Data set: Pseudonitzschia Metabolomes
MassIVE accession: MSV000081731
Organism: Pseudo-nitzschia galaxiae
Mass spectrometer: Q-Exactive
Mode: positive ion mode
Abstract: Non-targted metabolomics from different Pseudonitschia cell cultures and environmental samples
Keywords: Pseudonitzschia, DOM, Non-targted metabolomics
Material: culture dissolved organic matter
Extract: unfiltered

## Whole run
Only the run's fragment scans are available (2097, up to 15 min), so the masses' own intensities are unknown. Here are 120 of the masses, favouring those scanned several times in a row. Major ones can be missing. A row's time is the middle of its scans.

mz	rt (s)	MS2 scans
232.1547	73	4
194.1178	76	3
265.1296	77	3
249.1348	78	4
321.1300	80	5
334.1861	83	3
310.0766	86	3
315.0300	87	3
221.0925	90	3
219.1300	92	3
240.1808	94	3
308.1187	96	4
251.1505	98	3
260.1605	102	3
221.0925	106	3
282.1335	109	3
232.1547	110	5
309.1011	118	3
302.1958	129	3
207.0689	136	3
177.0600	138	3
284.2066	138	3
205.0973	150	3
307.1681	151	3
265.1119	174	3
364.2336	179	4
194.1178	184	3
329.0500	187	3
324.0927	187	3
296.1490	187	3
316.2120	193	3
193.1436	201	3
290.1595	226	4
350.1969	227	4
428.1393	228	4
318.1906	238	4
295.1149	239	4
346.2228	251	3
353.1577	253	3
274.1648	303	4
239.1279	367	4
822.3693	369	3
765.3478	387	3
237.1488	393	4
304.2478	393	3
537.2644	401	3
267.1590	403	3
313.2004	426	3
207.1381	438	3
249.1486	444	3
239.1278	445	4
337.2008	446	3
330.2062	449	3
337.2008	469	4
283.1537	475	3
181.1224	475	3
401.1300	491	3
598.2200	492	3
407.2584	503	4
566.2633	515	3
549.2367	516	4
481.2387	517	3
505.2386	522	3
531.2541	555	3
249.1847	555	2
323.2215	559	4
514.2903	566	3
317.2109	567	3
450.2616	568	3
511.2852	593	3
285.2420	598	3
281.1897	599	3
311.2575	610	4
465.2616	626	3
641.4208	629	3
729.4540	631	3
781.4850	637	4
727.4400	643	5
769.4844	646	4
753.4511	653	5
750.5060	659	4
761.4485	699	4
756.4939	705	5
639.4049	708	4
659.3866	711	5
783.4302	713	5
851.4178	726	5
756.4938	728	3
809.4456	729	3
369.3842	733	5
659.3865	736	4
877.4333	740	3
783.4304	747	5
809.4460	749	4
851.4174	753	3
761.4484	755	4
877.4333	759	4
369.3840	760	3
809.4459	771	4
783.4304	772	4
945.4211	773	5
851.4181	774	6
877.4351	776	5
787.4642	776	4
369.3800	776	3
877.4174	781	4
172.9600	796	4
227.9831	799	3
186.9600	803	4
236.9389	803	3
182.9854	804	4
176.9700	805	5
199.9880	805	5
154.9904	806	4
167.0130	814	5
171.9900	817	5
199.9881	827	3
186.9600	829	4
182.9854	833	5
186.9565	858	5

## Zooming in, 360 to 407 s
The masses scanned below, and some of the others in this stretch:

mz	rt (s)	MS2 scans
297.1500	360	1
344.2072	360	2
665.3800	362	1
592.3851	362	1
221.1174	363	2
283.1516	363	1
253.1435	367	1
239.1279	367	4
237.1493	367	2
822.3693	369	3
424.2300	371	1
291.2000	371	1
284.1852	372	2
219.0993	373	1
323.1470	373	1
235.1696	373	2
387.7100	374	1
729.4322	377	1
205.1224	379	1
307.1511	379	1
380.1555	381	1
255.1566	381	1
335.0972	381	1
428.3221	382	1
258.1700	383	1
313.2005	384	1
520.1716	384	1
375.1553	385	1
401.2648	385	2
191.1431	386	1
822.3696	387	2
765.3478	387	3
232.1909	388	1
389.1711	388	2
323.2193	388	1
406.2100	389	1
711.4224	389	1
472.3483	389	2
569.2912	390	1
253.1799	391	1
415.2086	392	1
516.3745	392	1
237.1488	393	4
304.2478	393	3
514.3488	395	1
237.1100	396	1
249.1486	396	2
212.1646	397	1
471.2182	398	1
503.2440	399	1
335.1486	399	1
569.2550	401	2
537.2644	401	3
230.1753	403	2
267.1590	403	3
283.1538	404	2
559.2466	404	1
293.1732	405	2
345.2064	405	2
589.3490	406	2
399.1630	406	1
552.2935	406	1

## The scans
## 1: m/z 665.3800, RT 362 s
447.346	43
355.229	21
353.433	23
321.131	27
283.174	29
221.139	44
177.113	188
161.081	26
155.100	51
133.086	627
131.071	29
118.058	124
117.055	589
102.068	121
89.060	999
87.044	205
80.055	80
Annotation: Low-mass fragments fit 133.086 C6H13O3+, 117.055 C5H9O3+, 89.060 C4H9O2+, 87.044 C4H7O2+. Possible markers: 133.086 (polyethylene glycol unit), 89.060 (polyethylene glycol unit). Ranked ion formulas (unconfirmed): C38H53N2O8+, score 0.20. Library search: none.

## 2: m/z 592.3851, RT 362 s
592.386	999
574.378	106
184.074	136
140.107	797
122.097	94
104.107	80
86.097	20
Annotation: Ion formula probably C33H54NO8+. This scan alone may not settle the call. Confidence 0.89.
Peak assignments: 104.107 C5H14NO+; 122.097 C8H12N+; 140.107 C8H14NO+; 592.386 precursor

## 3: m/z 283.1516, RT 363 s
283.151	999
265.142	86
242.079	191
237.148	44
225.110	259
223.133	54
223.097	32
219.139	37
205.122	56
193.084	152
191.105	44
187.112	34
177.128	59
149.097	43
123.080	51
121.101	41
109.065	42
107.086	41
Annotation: Low-mass fragments fit 121.101 C9H13+, 107.086 C8H11+. Formula: undetermined. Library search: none.

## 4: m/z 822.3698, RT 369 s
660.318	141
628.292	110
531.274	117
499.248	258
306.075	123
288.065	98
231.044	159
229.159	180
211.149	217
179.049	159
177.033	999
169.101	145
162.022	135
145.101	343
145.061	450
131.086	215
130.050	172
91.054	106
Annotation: Precursor loses C6H10O5 to 660.318. Low-mass fragments fit 169.101 C13H13+, 145.101 C11H13+, 145.061 C5H9N2O3+, 131.086 C10H11+, 130.050 C5H8NO3+, 91.054 C7H7+. Formula: undetermined. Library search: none.

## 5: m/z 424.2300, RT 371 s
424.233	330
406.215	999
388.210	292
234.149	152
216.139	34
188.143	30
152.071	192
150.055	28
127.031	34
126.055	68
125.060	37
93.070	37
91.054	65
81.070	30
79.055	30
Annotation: Precursor loses 2 H2O to 388.210. Low-mass fragments fit 152.071 C8H10NO2+, 126.055 C6H8NO2+, 91.054 C7H7+. Formula: undetermined. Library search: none.

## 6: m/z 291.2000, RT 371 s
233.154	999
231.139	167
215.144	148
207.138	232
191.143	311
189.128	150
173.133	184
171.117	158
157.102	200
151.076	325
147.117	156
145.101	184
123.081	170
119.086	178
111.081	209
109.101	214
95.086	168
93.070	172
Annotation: Formula: undetermined. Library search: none.

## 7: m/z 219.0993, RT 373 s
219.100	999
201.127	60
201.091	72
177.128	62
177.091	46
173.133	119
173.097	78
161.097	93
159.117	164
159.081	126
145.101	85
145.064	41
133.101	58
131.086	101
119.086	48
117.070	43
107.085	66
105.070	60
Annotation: Likely formula C11H16O3 ([M+Na]+, ion C11H16NaO3+). Confidence 0.77.
Peak assignments: 105.070 C8H9+; 107.085 C8H11+; 117.070 C9H9+; 119.086 C9H11+; 131.086 C10H11+; 133.101 C10H13+ (loss of CH3NaO3); 145.064 C10H9O+; 145.101 C11H13+; 159.081 C11H11O+; 161.097 C11H13O+; 177.091 C11H13O2+; 219.100 precursor

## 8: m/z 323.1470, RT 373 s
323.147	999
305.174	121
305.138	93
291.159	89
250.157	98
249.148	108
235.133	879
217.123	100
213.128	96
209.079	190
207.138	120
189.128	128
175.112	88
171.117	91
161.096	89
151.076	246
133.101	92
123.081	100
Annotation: Ion formula probably C15H24NaO6+. This scan alone may not settle the call. Confidence 0.81.
Peak assignments: 123.081 C8H11O+; 133.101 C10H13+; 151.076 C9H11O2+; 161.096 C11H13O+; 171.117 C13H15+; 175.112 C12H15O+; 189.128 C13H17O+; 207.138 C13H19O2+; 209.079 C9H14NaO4+; 217.123 C14H17O2+; 235.133 C14H19O3+; 249.148 C15H21O3+; 323.147 precursor

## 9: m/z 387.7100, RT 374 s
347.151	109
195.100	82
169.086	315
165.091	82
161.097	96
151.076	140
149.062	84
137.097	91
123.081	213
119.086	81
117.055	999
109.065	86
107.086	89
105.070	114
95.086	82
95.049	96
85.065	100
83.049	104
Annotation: Low-mass fragments fit 169.086 C9H13O3+, 165.091 C10H13O2+, 151.076 C9H11O2+, 137.097 C9H13O+, 123.081 C8H11O+, 119.086 C9H11+, 117.055 C5H9O3+, 109.065 C7H9O+, 107.086 C8H11+, 105.070 C8H9+, 95.086 C7H11+, 95.049 C6H7O+, 85.065 C5H9O+, 83.049 C5H7O+. Formula: undetermined. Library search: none.

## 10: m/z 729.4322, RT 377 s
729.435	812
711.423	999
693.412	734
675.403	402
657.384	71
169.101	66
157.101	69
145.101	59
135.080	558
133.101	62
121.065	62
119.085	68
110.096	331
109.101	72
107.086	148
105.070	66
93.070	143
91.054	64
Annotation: Likely formula C40H60N2O10 ([M+H]+, ion C40H61N2O10+). Confidence 0.76.
Peak assignments: 91.054 C7H7+; 93.070 C7H9+; 105.070 C8H9+; 107.086 C8H11+; 109.101 C8H13+; 110.096 C7H12N+; 119.085 C9H11+; 121.065 C8H9O+; 133.101 C10H13+; 135.080 C9H11O+; 145.101 C11H13+; 157.101 C12H13+; 169.101 C13H13+; 675.403 C40H55N2O7+ (loss of 3 H2O); 693.412 C40H57N2O8+ (loss of 2 H2O); 711.423 C40H59N2O9+ (loss of H2O); 729.435 precursor

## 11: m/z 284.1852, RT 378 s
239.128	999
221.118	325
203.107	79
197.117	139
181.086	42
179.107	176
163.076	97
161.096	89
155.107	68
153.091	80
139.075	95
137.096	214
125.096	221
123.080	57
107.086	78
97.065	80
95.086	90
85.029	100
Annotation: Precursor loses C2H7N to 239.128. Ranked ion formulas (unconfirmed): C15H26NO4+, score 0.90. Top candidate: [M+H]+ of C15H25NO4. Assuming C15H26NO4+: assigned ions: 239.128 C13H19O4+, 221.118 C13H17O3+, 203.107 C13H15O2+, 197.117 C11H17O3+, 181.086 C10H13O3+, 179.107 C11H15O2+, 155.107 C9H15O2+, 153.091 C9H13O2+, 139.075 C8H11O2+, 137.096 C9H13O+, 125.096 C8H13O+, 123.080 C8H11O+, 107.086 C8H11+, 97.065 C6H9O+, 95.086 C7H11+, 85.029 C4H5O2+. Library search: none.

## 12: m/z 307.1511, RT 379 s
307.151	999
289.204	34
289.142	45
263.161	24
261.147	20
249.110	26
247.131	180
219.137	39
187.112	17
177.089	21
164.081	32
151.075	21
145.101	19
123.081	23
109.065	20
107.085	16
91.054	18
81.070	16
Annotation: Ion formula probably C15H24NaO5+. This scan alone may not settle the call. Confidence 0.81.
Peak assignments: 81.070 C6H9+; 91.054 C7H7+; 107.085 C8H11+; 109.065 C7H9O+; 123.081 C8H11O+; 145.101 C11H13+; 151.075 C9H11O2+; 177.089 C9H14NaO2+; 187.112 C13H15O+; 247.131 C13H20NaO3+ (loss of C2H4O2); 249.110 C12H18NaO4+ (loss of C3H6O); 261.147 C14H22NaO3+ (loss of CH2O2); 263.161 C14H24NaO3+ (loss of CO2); 289.142 C15H22NaO4+ (loss of H2O); 307.151 precursor

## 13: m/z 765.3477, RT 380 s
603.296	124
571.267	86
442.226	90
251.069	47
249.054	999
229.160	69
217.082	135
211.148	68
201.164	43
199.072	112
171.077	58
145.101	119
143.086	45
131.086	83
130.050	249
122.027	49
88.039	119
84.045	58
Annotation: Precursor loses C6H10O5 to 603.296. Low-mass fragments fit 171.077 C7H11N2O3+, 145.101 C11H13+, 131.086 C10H11+, 130.050 C5H8NO3+, 88.039 C3H6NO2+, 84.045 C4H6NO+. Formula: undetermined. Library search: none.

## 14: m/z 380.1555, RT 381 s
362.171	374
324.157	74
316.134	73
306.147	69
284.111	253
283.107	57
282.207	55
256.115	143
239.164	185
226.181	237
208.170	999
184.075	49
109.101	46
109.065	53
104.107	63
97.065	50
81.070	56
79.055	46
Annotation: Low-mass fragments fit 109.065 C7H9O+, 104.107 C5H14NO+, 81.070 C6H9+. Formula: undetermined. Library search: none.

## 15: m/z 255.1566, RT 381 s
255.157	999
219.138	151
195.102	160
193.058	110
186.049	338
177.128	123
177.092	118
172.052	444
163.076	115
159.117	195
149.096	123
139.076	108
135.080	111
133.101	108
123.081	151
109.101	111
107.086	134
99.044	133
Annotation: Composition C12H24NaO4+; not identified further. Another ion of the same compound would help confirm this.

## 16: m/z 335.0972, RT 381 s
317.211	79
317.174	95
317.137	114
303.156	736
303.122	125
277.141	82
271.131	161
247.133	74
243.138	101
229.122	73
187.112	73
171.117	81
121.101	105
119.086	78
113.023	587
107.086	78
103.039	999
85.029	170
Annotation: Low-mass fragments fit 171.117 C13H15+, 121.101 C9H13+, 119.086 C9H11+, 113.023 C5H5O3+, 107.086 C8H11+, 103.039 C4H7O3+, 85.029 C4H5O2+. Formula: undetermined. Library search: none.

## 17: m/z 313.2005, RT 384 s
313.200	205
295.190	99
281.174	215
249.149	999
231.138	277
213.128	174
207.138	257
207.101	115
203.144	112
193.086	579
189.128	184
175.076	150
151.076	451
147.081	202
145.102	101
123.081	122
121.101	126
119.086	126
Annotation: Likely formula C17H28O5 ([M+H]+, ion C17H29O5+). Confidence 0.83.
Peak assignments: 119.086 C9H11+; 121.101 C9H13+; 123.081 C8H11O+; 145.102 C11H13+; 147.081 C10H11O+; 151.076 C9H11O2+; 203.144 C14H19O+; 207.138 C13H19O2+; 213.128 C15H17O+; 231.138 C15H19O2+; 249.149 C15H21O3+; 281.174 C16H25O4+ (loss of CH4O); 295.190 C17H27O4+ (loss of H2O); 313.200 precursor
Possible structures for C17H28O5 [M+H]+ (probability): Arteether, CCOC1OC2OC3(C)CCC4C(C)CCC(C1C)C24OO3, p=11%; methyl 9-(2-methoxy-3,4-dimethyl-5-oxofuran-2-yl)nonanoate, COC(=O)CCCCCCCCC1(OC)OC(=O)C(C)=C1C, p=10%; other, p=79%

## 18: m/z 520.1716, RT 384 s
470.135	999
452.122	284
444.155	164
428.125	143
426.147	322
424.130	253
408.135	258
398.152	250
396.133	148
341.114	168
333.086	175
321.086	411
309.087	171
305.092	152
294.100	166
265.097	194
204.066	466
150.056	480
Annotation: Likely formula C27H25N3O8 ([M+H]+, ion C27H26N3O8+). Confidence 0.70.
Peak assignments: 150.056 C8H8NO2+; 204.066 C11H10NO3+; 265.097 C16H13N2O2+; 294.100 C17H14N2O3+•; 305.092 C18H13N2O3+; 309.087 C17H13N2O4+; 321.086 C15H15NO7+•; 341.114 C18H17N2O5+; 396.133 C21H20N2O6+•; 408.135 C25H18N3O3+; 424.130 C25H18N3O4+; 428.125 C24H18N3O5+ (loss of C3H8O3); 444.155 C25H22N3O5+ (loss of C2H4O3); 452.122 C23H20N2O8+•; 470.135 C26H20N3O6+

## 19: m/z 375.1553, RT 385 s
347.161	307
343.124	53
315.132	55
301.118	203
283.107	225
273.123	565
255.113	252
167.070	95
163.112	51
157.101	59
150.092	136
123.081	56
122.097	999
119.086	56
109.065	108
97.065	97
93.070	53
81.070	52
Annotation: Ion formula probably C19H23N2O6+. Confidence 0.65.
Peak assignments: 81.070 C6H9+; 93.070 C7H9+; 97.065 C6H9O+; 109.065 C7H9O+; 119.086 C9H11+; 122.097 C8H12N+; 123.081 C8H11O+; 150.092 C9H12NO+; 157.101 C12H13+; 163.112 C11H15O+; 167.070 C9H11O3+; 255.113 C15H15N2O2+; 273.123 C15H17N2O3+; 283.107 C16H15N2O3+ (loss of C3H8O3); 301.118 C16H17N2O4+ (loss of C3H6O2); 347.161 C18H23N2O5+ (loss of CO)

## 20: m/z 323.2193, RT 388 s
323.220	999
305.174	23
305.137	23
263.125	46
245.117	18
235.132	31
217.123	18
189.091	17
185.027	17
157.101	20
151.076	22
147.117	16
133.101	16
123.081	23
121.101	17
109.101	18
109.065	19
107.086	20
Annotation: Low-mass fragments fit 123.081 C8H11O+, 121.101 C9H13+, 109.101 C8H13+, 109.065 C7H9O+, 107.086 C8H11+. Formula: undetermined. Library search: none.

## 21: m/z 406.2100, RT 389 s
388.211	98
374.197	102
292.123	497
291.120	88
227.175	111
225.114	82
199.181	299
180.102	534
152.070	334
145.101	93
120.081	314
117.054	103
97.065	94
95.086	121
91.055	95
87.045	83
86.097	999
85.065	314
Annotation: Low-mass fragments fit 152.070 C8H10NO2+, 145.101 C11H13+, 120.081 C8H10N+, 97.065 C6H9O+, 95.086 C7H11+, 91.055 C7H7+, 87.045 C4H7O2+, 86.097 C5H12N+, 85.065 C5H9O+. Possible markers: 120.081 (phenylalanine immonium), 86.097 (leucine or isoleucine immonium). Formula: undetermined. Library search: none.

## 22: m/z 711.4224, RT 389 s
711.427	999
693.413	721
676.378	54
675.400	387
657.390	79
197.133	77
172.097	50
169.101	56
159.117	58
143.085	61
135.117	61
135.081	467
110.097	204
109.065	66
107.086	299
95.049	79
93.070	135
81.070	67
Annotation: Precursor loses H2O to 693.413, 2 H2O to 675.400, 3 H2O to 657.390. Ranked ion formulas (unconfirmed): C40H59N2O9+, score 0.64. Top candidate: [M+H]+ of C40H58N2O9. Assuming C40H59N2O9+: fragments: 693.413 C40H57N2O8+, 675.400 C40H55N2O7+, 657.390 C40H53N2O6+, 197.133 C15H17+, 172.097 C8H14NO3+, 169.101 C13H13+, 159.117 C12H15+, 143.085 C11H11+, 135.117 C10H15+, 135.081 C9H11O+, 110.097 C7H12N+, 109.065 C7H9O+, 107.086 C8H11+, 95.049 C6H7O+, 93.070 C7H9+, 81.070 C6H9+. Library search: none.

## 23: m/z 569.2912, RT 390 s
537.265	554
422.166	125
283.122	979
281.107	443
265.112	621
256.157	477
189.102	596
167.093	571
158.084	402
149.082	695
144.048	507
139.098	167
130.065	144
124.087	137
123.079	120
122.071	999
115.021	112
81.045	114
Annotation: Precursor loses CH4O to 537.265. Low-mass fragments fit 167.093 C7H11N4O+, 149.082 C7H9N4+, 139.098 C6H11N4+, 130.065 C9H8N+, 124.087 C6H10N3+, 122.071 C6H8N3+, 81.045 C4H5N2+. Ranked ion formulas (unconfirmed): C29H41N6O4S+, score 0.11. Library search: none.

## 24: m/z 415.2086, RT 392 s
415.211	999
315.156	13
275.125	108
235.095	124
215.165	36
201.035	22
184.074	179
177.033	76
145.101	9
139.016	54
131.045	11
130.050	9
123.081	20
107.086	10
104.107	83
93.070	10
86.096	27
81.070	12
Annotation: Low-mass fragments fit 145.101 C11H13+, 130.050 C5H8NO3+, 123.081 C8H11O+, 107.086 C8H11+, 104.107 C5H14NO+, 93.070 C7H9+, 86.096 C5H12N+, 81.070 C6H9+. Possible markers: 104.107 (choline). Formula: undetermined. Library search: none.

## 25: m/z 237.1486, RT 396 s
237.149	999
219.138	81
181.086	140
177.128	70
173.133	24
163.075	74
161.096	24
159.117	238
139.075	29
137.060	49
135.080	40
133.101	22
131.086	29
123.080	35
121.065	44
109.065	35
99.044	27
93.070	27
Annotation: Composition C14H21O3+; not identified further. Confidence 1.00.
Peak assignments: 93.070 C7H9+; 99.044 C5H7O2+; 109.065 C7H9O+; 121.065 C8H9O+; 123.080 C8H11O+; 131.086 C10H11+; 133.101 C10H13+; 135.080 C9H11O+; 137.060 C8H9O2+; 139.075 C8H11O2+ (loss of C6H10O); 159.117 C12H15+ (loss of C2H6O3); 161.096 C11H13O+ (loss of C3H8O2); 163.075 C10H11O2+ (loss of C4H10O); 173.133 C13H17+ (loss of CH2O2 + H2O); 177.128 C12H17O+ (loss of C2H4O2); 181.086 C10H13O3+ (loss of C4H8); 219.138 C14H19O2+ (loss of H2O); 237.149 precursor

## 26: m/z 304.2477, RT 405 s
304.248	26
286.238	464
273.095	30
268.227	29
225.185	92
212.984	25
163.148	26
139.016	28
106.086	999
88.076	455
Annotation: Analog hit: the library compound | O=C(CCCCCCCCCO)N(CCO)CCO | [M+H]+ | delta +28.0313 | +C2H4. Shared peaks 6, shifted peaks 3. So [M+H]+ of C16H33NO4. The formula is firmer than the structure.
Peak assignments: 88.076 C4H10NO+; 106.086 C4H12NO2+; 163.148 C12H19+; 268.227 C16H30NO2+ (loss of 2 H2O); 286.238 C16H32NO3+ (loss of H2O); 304.248 precursor

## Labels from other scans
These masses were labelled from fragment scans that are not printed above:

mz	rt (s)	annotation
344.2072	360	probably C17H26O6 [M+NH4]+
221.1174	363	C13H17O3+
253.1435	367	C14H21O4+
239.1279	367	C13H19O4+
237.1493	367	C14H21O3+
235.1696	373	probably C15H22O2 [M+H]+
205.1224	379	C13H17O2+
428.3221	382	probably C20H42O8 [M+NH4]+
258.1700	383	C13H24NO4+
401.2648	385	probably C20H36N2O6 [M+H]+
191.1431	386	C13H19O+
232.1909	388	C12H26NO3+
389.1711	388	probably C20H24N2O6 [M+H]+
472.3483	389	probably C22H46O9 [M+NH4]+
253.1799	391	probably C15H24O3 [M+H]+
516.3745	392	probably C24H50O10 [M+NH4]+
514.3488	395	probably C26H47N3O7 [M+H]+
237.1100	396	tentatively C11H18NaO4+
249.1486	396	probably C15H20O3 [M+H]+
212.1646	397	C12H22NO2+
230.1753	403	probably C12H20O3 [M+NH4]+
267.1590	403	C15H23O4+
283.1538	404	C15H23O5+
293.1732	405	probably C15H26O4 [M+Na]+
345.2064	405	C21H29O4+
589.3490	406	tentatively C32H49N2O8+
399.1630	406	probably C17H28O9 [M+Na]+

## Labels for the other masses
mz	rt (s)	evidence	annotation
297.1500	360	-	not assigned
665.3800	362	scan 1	not assigned
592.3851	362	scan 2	tentatively C33H54NO8+
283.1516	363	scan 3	not assigned
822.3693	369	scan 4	not assigned
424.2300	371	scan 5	not assigned
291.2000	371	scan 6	not assigned
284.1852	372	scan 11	not assigned
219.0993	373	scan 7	probably C11H16O3 [M+Na]+
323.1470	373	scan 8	tentatively C15H24NaO6+
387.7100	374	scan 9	not assigned
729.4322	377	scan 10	probably C40H60N2O10 [M+H]+
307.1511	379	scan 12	tentatively C15H24NaO5+
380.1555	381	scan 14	not assigned
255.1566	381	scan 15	probably C12H24NaO4+
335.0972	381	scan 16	not assigned
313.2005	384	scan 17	probably C17H28O5 [M+H]+
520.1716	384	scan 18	probably C27H25N3O8 [M+H]+
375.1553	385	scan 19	tentatively C19H23N2O6+
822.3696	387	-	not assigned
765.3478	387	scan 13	not assigned
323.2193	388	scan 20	not assigned
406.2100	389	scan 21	not assigned
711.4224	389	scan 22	not assigned
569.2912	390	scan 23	not assigned
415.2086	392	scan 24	not assigned
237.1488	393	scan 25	C14H21O3+
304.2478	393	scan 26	probably C16H33NO4 [M+H]+
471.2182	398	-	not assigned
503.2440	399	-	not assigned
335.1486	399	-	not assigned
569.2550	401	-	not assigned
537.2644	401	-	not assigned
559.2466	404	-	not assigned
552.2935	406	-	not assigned